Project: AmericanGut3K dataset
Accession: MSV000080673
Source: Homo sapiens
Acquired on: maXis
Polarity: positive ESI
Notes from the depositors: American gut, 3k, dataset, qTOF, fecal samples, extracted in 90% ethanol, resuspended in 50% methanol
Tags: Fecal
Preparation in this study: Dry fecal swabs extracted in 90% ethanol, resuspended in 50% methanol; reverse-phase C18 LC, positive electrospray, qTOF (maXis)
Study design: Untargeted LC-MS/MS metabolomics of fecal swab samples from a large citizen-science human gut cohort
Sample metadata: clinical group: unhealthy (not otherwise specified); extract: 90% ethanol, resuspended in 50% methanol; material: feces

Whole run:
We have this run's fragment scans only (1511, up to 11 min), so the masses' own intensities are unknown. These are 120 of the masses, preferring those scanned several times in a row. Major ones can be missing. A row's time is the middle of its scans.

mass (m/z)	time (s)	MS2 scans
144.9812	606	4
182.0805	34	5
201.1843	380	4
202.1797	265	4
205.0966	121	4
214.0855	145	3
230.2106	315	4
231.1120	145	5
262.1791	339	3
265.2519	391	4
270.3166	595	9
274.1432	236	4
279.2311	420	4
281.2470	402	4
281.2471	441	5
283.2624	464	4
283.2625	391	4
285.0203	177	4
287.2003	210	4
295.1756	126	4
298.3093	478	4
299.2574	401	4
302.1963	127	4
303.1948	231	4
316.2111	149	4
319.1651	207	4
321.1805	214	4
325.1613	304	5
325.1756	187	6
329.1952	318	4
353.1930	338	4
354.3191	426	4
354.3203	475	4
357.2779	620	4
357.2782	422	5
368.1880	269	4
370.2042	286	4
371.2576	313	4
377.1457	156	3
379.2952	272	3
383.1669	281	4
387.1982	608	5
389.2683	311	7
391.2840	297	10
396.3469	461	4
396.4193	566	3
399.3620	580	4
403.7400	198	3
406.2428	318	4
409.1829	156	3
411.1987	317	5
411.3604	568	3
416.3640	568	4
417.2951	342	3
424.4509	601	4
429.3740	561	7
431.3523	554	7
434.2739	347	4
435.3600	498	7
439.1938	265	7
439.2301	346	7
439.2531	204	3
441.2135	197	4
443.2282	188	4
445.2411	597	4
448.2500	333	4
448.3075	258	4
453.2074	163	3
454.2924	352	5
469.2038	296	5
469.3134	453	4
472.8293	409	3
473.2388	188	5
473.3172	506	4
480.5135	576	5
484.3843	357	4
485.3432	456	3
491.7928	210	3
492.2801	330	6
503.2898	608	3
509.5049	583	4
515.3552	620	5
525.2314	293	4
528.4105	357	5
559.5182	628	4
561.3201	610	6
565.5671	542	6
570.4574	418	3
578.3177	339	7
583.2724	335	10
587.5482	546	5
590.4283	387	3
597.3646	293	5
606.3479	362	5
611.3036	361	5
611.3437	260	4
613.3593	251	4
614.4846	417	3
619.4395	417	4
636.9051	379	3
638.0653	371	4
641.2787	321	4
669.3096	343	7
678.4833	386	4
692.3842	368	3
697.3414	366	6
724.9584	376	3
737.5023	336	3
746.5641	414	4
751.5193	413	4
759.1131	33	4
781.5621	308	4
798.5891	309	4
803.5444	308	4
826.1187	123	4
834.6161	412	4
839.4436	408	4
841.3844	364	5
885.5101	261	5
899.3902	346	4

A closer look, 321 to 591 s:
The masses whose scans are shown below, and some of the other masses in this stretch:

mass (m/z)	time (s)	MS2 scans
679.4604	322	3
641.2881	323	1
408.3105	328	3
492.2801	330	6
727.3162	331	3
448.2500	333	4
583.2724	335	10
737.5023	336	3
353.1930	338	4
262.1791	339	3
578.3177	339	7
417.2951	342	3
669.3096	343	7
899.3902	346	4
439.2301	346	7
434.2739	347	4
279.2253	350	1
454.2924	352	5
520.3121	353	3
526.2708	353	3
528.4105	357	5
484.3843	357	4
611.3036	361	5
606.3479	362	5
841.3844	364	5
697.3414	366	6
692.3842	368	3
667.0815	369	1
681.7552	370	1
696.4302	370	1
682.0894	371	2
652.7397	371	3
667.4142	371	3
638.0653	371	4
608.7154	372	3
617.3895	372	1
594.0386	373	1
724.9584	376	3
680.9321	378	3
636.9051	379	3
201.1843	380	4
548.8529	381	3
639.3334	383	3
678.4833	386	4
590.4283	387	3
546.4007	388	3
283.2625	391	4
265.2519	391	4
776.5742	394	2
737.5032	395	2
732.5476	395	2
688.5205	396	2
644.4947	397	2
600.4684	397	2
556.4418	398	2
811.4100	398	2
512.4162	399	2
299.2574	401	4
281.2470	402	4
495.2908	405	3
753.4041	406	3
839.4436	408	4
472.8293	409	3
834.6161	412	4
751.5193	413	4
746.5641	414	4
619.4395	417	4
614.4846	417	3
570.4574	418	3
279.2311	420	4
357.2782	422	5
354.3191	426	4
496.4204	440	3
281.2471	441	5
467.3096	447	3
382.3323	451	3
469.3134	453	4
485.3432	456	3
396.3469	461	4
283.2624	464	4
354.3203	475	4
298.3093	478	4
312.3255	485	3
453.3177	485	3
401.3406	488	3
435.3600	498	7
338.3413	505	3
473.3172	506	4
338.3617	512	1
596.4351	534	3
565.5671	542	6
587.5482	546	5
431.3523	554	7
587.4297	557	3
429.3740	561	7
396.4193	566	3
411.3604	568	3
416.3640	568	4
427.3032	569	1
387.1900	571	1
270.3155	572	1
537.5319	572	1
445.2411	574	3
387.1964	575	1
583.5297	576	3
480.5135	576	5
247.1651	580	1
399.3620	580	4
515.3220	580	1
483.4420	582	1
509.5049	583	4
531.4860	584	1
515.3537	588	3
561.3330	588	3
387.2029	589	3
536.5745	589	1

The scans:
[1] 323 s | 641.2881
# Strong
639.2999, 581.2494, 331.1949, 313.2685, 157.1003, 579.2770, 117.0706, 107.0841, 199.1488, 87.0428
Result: Low-mass fragments fit 157.1003 C12H13+, 117.0706 C9H9+. Formula: undetermined. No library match.

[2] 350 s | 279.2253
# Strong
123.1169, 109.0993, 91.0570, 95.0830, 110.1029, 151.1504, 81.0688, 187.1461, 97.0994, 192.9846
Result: Formula: undetermined. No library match.

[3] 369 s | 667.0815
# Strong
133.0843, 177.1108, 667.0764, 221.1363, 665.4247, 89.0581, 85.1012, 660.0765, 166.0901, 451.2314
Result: Low-mass fragments fit 85.1012 C6H13+. Formula: undetermined. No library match.

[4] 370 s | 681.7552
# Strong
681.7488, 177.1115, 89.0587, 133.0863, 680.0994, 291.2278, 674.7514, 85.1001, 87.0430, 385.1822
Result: Low-mass fragments fit 133.0863 C6H13O3+, 89.0587 C4H9O2+, 87.0430 C4H7O2+, 85.1001 C6H13+. Often a marker: 133.0863 (polyethylene glycol unit), 89.0587 (polyethylene glycol unit); isomers are possible. Formula: undetermined. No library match.

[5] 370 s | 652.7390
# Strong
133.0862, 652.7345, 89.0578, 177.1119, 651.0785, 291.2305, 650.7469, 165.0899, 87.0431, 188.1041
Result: Low-mass fragments fit 133.0862 C6H13O3+, 87.0431 C4H7O2+. Often a marker: 133.0862 (polyethylene glycol unit); isomers are possible. Formula: undetermined. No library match.

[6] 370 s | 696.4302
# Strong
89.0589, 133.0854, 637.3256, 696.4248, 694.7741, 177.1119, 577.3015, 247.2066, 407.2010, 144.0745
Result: Low-mass fragments fit 89.0589 C4H9O2+. Often a marker: 89.0589 (polyethylene glycol unit); isomers are possible. Formula: undetermined. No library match.

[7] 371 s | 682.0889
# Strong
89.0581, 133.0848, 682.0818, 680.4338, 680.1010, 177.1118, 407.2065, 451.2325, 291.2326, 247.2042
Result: Formula: undetermined. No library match.

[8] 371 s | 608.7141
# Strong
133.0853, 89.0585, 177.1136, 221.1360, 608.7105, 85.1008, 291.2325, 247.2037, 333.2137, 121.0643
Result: Low-mass fragments fit 89.0585 C4H9O2+, 85.1008 C6H13+. Often a marker: 89.0585 (polyethylene glycol unit); isomers are possible. Formula: undetermined. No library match.

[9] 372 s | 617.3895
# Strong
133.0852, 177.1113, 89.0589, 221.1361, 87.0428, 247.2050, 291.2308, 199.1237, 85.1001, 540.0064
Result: Low-mass fragments fit 89.0589 C4H9O2+, 85.1001 C6H13+. Often a marker: 89.0589 (polyethylene glycol unit); isomers are possible. Formula: undetermined. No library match.

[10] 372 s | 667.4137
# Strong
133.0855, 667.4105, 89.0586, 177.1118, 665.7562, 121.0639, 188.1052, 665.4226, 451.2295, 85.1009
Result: Low-mass fragments fit 89.0586 C4H9O2+, 85.1009 C6H13+. Often a marker: 89.0586 (polyethylene glycol unit); isomers are possible. Formula: undetermined. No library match.

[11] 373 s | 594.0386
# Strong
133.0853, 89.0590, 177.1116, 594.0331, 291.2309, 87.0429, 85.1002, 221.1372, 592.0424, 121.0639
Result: Low-mass fragments fit 89.0590 C4H9O2+, 87.0429 C4H7O2+, 85.1002 C6H13+. Often a marker: 89.0590 (polyethylene glycol unit); isomers are possible. Formula: undetermined. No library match.

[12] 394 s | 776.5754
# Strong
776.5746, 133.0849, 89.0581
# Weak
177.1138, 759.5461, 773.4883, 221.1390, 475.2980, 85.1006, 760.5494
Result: Best ion formula, uncertain: C38H82NO14+.

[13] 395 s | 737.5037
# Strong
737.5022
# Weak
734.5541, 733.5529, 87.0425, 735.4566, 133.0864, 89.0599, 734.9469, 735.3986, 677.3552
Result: Composition C36H74NaO13+; not identified further. This ion alone may not settle the call.

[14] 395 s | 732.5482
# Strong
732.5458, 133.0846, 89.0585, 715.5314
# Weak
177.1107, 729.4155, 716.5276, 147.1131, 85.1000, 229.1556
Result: C36H78NO13+; most likely C36H74O13 as [M+NH4]+. No structure assigned.

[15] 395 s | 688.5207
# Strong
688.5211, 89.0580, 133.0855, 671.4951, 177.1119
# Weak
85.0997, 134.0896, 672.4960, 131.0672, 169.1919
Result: C34H74NO12+; most likely C34H70O12 as [M+NH4]+. No structure assigned. This scan alone may not settle the call.
Chance of each structure for C34H70O12 [M+NH4]+: CCCCCCCCCCCCOCCOCCOCCOCCOCCOCCOCCOCCOCCOCCOCCO: 31% | CCCCCCCCCOCCOCCOCCOCCOCCOCCOCCOCCOCCOCCOCCOCCC: 9% | CCCCCCOCCOCCOCCOCCOCCOCCOCCOCCOCCOCCOCCOCCCCCC: 3% | other: 57%
Annotated peaks: 133.0855 C6H13O3+ | 177.1119 C8H17O4+ | 671.4951 C34H71O12+ loss of NH3 | 688.5211 C34H74NO12+ precursor

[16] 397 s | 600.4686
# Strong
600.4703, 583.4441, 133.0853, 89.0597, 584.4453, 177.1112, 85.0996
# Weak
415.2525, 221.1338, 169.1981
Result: Tentatively Polidocanol, CCCCCCCCCCCCOCCOCCOCCOCCOCCOCCOCCOCCOCCO or a related isomer (C30H62O10, [M+NH4]+). This scan alone may not settle the call.
Annotated peaks: 89.0597 C4H9O2+ | 133.0853 C6H13O3+ | 177.1112 C8H17O4+ | 415.2525 C18H39O10+ loss of C12H27N | 583.4441 C30H63O10+ loss of NH3 | 600.4703 C30H66NO10+ precursor

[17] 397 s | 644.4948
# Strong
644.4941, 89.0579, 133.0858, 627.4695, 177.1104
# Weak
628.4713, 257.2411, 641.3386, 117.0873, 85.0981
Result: Best ion formula, uncertain: C32H70NO11+. This scan alone may not settle the call.

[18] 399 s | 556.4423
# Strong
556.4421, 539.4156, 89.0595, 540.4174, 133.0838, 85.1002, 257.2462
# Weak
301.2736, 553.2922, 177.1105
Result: C28H62NO9+; most likely C28H58O9 as [M+NH4]+. No structure assigned. This scan alone may not settle the call.
Chance of each structure for C28H58O9 [M+NH4]+: Octaethylene glycol monododecyl ether, CCCCCCCCCCCCOCCOCCOCCOCCOCCOCCOCCOCCO: 38% | other: 62%
Annotated peaks: 85.1002 C6H13+ | 89.0595 C4H9O2+ | 257.2462 C16H33O2+ | 301.2736 C18H37O3+ | 539.4156 C28H59O9+ loss of NH3 | 556.4421 C28H62NO9+ precursor

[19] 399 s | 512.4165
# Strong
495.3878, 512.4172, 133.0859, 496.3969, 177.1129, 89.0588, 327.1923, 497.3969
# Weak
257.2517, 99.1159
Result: C26H58NO8+; most likely C26H54O8 as [M+NH4]+. No structure assigned. This scan alone may not settle the call.
Chance of each structure for C26H54O8 [M+NH4]+: Dodecylheptaglycol, CCCCCCCCCCCCOCCOCCOCCOCCOCCOCCOCCO: 24% | other: 76%
Annotated peaks: 89.0588 C4H9O2+ | 99.1159 C7H15+ | 133.0859 C6H13O3+ | 177.1129 C8H17O4+ | 495.3878 C26H55O8+ loss of NH3 | 512.4172 C26H58NO8+ precursor

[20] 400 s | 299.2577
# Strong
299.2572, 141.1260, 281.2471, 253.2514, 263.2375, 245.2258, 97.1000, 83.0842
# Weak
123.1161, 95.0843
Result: C18H35O3+; most likely C18H34O3 as [M+H]+. No structure assigned.
Chance of each structure for C18H34O3 [M+H]+: 10-Oxooctadecanoic acid, CCCCCCCCC(=O)CCCCCCCCC(=O)O: 26% | FA 18:1+1O, CCCCCCCCC1OC1CCCCCCCC(=O)O: 5% | other: 69%
Annotated peaks: 97.1000 C7H13+ | 123.1161 C9H15+ loss of C9H20O3 | 245.2258 C18H29+ loss of 3 H2O | 253.2514 C17H33O+ loss of CH2O2 | 263.2375 C18H31O+ loss of 2 H2O | 281.2471 C18H33O2+ loss of H2O | 299.2572 C18H35O3+ precursor

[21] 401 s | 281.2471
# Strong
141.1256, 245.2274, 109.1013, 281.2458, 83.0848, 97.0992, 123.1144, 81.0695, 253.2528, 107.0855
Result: Appears at about the same time as scan 20, and together they fit one molecule, C18H34O3, as [M+H]+ there and [M+H-H2O]+ here. The ion is then C18H33O2+.

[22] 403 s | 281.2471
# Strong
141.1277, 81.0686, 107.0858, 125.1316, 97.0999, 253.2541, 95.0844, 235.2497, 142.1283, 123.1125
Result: Appears at about the same time as scan 20, and together they fit one molecule, C18H34O3, as [M+H]+ there and [M+H-H2O]+ here. That would make the ion C18H33O2+.

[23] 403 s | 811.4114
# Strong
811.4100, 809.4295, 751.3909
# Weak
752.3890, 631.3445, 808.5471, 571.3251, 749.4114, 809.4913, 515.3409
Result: Best ion formula, uncertain: C39H64NaO16+. This scan alone may not settle the call.
Annotated peaks: 515.3409 C24H51O11+ | 571.3251 C31H48NaO8+ | 631.3445 C33H52NaO10+ loss of C6H12O6 | 749.4114 C38H62NaO13+ loss of CH2O3 | 752.3890 C37H61NaO14+• | 811.4100 C39H64NaO16+ precursor

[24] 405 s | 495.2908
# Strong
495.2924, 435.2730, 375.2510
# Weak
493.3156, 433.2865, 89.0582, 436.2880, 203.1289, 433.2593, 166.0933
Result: Best ion formula, uncertain: C25H44NaO8+. This scan alone may not settle the call.

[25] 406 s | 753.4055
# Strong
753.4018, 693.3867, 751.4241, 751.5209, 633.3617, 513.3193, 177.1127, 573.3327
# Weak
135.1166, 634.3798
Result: Low-mass fragments fit 135.1166 C10H15+. Formula: undetermined. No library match.

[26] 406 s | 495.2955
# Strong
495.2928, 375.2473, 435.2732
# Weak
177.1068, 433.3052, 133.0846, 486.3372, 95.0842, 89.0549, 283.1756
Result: Best ion formula, uncertain: C25H44NaO8+. This scan alone may not settle the call.

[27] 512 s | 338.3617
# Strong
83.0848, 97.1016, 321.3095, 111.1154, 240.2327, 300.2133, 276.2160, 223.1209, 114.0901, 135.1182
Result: Low-mass fragments fit 97.1016 C7H13+, 83.0848 C6H11+. Formula: undetermined. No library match.

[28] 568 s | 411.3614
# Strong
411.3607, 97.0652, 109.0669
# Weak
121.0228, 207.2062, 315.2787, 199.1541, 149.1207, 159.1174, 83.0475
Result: Best ion formula, uncertain: C29H47O+.

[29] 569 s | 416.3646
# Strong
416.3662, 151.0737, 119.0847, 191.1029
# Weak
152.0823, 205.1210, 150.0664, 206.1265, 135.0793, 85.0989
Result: Low-mass fragments fit 119.0847 C9H11+. Candidate ion formulas, none certain: C26H46N3O+ 0.13. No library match.

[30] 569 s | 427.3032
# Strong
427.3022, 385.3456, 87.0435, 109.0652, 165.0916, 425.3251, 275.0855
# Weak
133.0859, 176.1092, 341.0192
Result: Best ion formula, uncertain: C22H44NaO6+. This scan alone may not settle the call.

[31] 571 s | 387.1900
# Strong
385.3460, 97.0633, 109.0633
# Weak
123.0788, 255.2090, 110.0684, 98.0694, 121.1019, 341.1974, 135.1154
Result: Best ion formula, uncertain: C21H27N2O5+. This scan alone may not settle the call. Some main peaks are unassigned, so the spectrum may be mixed.

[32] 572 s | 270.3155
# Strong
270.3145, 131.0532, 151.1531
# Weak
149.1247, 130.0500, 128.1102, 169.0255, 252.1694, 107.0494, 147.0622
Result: Best ion formula, uncertain: C18H40N+.

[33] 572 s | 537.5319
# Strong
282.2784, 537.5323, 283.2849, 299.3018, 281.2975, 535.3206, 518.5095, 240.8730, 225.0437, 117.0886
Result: Best ion formula, uncertain: C34H69N2O2+. This scan alone may not settle the call.
Chance of each structure for C34H68N2O2 [M+H]+: N-[2-(hexadecanoylamino)ethyl]hexadecanamide, CCCCCCCCCCCCCCCC(=O)NCCNC(=O)CCCCCCCCCCCCCCC: 24% | 2-hexyl-N-[2-(2-hexyldecanoylamino)ethyl]decanamide, CCCCCCCCC(CCCCCC)C(=O)NCCNC(=O)C(CCCCCC)CCCCCCCC: 3% | other: 73%
Annotated peaks: 282.2784 C18H36NO+ | 537.5323 C34H69N2O2+ precursor

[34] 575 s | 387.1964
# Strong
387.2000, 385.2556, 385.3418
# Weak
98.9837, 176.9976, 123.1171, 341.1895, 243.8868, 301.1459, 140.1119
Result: Mass differences fit CH2O2 to 341.1895. Low-mass fragments fit 123.1171 C9H15+. Formula: undetermined. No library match.

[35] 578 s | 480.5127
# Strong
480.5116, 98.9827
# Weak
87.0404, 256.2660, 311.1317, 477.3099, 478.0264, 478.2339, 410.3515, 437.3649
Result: Best ion formula, uncertain: C32H66NO+. This scan alone may not settle the call.

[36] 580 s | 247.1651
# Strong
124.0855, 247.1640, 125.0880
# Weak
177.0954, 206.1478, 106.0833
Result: Best ion formula, uncertain: C12H19N6+. This scan alone may not settle the call.

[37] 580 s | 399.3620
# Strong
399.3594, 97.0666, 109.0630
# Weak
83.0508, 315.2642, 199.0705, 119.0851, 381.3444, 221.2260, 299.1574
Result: Composition C28H47O+; not identified further. This scan alone may not settle the call.

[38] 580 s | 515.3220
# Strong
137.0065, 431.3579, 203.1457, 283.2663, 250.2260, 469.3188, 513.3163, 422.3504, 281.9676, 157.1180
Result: Best ion formula, uncertain: C27H47O9+. This scan alone may not settle the call.

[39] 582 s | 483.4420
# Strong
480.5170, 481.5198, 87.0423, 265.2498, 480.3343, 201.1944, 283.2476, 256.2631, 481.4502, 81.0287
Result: Best ion formula, uncertain: C30H59O4+. This scan alone may not settle the call. Some main peaks are unassigned, so the spectrum may be mixed.

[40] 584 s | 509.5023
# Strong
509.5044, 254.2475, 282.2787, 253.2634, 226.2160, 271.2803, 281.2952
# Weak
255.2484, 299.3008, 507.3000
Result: Best ion formula, uncertain: C32H65N2O2+. This scan alone may not settle the call.
Chance of each structure for C32H64N2O2 [M+H]+: N-[2-(tetradecanoylamino)ethyl]hexadecanamide, CCCCCCCCCCCCCCCC(=O)NCCNC(=O)CCCCCCCCCCCCC: 11% | N-[4-(tetradecanoylamino)butyl]tetradecanamide, CCCCCCCCCCCCCC(=O)NCCCCNC(=O)CCCCCCCCCCCCC: 3% | other: 86%
Annotated peaks: 226.2160 C14H28NO+ | 253.2634 C16H33N2+ | 254.2475 C16H32NO+ | 281.2952 C18H37N2+ | 282.2787 C18H36NO+ | 509.5044 C32H65N2O2+ precursor

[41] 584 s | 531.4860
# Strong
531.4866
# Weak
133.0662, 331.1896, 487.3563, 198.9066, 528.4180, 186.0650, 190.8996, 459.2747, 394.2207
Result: Best ion formula, uncertain: C32H64N2NaO2+. This ion alone may not settle the call.

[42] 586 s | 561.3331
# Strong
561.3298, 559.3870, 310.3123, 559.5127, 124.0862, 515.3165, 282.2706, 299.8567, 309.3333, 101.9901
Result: Low-mass fragments fit 124.0862 C6H10N3+. Formula: undetermined. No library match.

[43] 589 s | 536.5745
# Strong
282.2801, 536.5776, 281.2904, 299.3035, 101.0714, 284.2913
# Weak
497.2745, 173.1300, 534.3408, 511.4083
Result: Best ion formula, uncertain: C36H74NO+. This scan alone may not settle the call.
Chance of each structure for C36H73NO [M+H]+: N-octadecyloctadecan-1-imine oxide, CCCCCCCCCCCCCCCCCC=[N+]([O-])CCCCCCCCCCCCCCCCCC: 9% | N-octadecyloctadecanamide, CCCCCCCCCCCCCCCCCCNC(=O)CCCCCCCCCCCCCCCCC: 5% | 16-methyl-N-(16-methylheptadecyl)heptadecanamide, CC(C)CCCCCCCCCCCCCCCNC(=O)CCCCCCCCCCCCCCC(C)C: 3% | other: 83%
Annotated peaks: 282.2801 C18H36NO+ | 536.5776 C36H74NO+ precursor

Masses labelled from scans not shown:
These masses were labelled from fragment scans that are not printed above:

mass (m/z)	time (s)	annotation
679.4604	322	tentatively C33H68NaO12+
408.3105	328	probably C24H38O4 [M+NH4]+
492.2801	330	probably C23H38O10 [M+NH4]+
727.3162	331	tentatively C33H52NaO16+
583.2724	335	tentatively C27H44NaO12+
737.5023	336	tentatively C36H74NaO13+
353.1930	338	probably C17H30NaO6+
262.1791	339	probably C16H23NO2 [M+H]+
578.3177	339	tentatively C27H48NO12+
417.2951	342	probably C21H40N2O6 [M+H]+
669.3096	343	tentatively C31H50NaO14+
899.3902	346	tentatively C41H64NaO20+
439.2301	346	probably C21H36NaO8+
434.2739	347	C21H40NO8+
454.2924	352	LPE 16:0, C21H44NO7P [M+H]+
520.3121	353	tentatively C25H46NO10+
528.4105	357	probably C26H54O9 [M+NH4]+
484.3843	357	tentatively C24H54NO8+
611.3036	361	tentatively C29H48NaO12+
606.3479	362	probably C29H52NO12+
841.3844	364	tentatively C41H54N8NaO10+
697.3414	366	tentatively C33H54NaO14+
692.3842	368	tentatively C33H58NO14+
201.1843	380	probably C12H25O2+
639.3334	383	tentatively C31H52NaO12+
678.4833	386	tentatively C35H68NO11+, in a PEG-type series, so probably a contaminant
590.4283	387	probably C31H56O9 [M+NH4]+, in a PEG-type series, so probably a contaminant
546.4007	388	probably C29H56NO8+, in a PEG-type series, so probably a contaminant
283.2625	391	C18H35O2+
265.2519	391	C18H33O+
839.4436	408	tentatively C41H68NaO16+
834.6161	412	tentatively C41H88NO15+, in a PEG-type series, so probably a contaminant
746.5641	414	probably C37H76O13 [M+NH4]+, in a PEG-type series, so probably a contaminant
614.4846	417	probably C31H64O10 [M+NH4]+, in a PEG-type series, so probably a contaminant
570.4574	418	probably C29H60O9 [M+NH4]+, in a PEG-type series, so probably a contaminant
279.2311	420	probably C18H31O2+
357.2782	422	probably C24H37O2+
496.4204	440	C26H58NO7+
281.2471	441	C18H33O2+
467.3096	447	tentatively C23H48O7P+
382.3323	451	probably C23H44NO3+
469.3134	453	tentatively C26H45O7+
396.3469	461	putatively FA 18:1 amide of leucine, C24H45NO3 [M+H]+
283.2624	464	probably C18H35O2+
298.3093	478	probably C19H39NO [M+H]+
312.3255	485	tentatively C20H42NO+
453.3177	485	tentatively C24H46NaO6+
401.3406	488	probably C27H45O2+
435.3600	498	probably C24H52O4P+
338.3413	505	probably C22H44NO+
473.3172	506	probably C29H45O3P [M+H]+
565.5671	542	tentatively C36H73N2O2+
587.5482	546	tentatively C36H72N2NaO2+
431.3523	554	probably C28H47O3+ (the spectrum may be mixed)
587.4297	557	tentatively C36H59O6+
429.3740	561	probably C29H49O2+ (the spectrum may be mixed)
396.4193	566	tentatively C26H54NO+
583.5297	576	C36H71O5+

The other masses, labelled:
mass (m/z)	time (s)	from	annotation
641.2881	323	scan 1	unknown
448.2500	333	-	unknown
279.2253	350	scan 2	unknown
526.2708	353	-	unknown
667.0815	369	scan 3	unknown
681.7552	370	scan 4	unknown
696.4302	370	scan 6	unknown
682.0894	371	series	likely a PEG-type polymer or detergent, one of a series with steps of C2H4O
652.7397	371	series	likely a PEG-type polymer or detergent, one of a series with steps of C2H4O
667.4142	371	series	likely a PEG-type polymer or detergent, one of a series with steps of C2H4O
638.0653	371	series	likely a PEG-type polymer or detergent, one of a series with steps of C2H4O
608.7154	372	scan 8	unknown
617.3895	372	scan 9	unknown
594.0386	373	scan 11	unknown
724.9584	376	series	likely a PEG-type polymer or detergent, one of a series with steps of C2H4O
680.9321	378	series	likely a PEG-type polymer or detergent, one of a series with steps of C2H4O
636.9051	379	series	likely a PEG-type polymer or detergent, one of a series with steps of C2H4O
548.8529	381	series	likely a PEG-type polymer or detergent, one of a series with steps of C2H4O
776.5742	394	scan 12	tentatively C38H82NO14+, in a PEG-type series, so probably a contaminant
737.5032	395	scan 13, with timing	probably [M+Na]+ of the molecule that gives 732.5476 (C36H74O13), in a PEG-type series, so probably a contaminant
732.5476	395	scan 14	probably C36H74O13 [M+NH4]+, in a PEG-type series, so probably a contaminant
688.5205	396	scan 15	probably C34H70O12 [M+NH4]+, in a PEG-type series, so probably a contaminant
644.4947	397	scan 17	tentatively C32H70NO11+, in a PEG-type series, so probably a contaminant
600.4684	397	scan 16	tentatively Polidocanol or an isomer, C30H62O10 [M+NH4]+, usually a lab contaminant
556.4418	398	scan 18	probably C28H58O9 [M+NH4]+, in a PEG-type series, so probably a contaminant
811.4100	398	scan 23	tentatively C39H64NaO16+
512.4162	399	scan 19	probably C26H54O8 [M+NH4]+, in a PEG-type series, so probably a contaminant
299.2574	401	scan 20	probably C18H34O3 [M+H]+
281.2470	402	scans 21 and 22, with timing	probably [M+H-H2O]+ of the molecule that gives 299.2574 (C18H34O3)
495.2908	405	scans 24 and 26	tentatively C25H44NaO8+
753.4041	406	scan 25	unknown
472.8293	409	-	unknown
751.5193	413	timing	probably [M+Na]+ of the molecule that gives 746.5641 (C37H76O13), in a PEG-type series, so probably a contaminant
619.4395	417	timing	probably [M+Na]+ of the molecule that gives 614.4846 (C31H64O10), in a PEG-type series, so probably a contaminant
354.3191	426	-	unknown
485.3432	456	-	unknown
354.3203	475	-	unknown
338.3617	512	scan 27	unknown
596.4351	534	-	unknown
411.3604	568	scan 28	tentatively C29H47O+
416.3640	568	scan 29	unknown
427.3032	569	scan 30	tentatively C22H44NaO6+
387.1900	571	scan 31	tentatively C21H27N2O5+ (the spectrum may be mixed)
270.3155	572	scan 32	tentatively C18H40N+
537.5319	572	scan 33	tentatively C34H69N2O2+
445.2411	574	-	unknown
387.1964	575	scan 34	unknown
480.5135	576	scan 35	tentatively C32H66NO+
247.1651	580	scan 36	tentatively C12H19N6+
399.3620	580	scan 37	probably C28H47O+
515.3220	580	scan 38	tentatively C27H47O9+
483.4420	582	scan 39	tentatively C30H59O4+ (the spectrum may be mixed)
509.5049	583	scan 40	tentatively C32H65N2O2+
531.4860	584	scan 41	tentatively C32H64N2NaO2+
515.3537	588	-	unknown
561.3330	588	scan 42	unknown
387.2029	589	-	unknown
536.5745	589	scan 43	tentatively C36H74NO+

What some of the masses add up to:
- At 395 s, 2 masses probably come from one molecule, C36H74O13, in a PEG-type series, so probably a contaminant: 732.5476 [M+NH4]+ and 737.5032 [M+Na]+.
- At 401 s, 2 masses probably come from one molecule, C18H34O3: 299.2574 [M+H]+ and 281.2470 [M+H-H2O]+.
- At 414 s, 2 masses probably come from one molecule, C37H76O13, in a PEG-type series, so probably a contaminant: 746.5641 [M+NH4]+ and 751.5193 [M+Na]+.
- At 417 s, 2 masses probably come from one molecule, C31H64O10, in a PEG-type series, so probably a contaminant: 614.4846 [M+NH4]+ and 619.4395 [M+Na]+.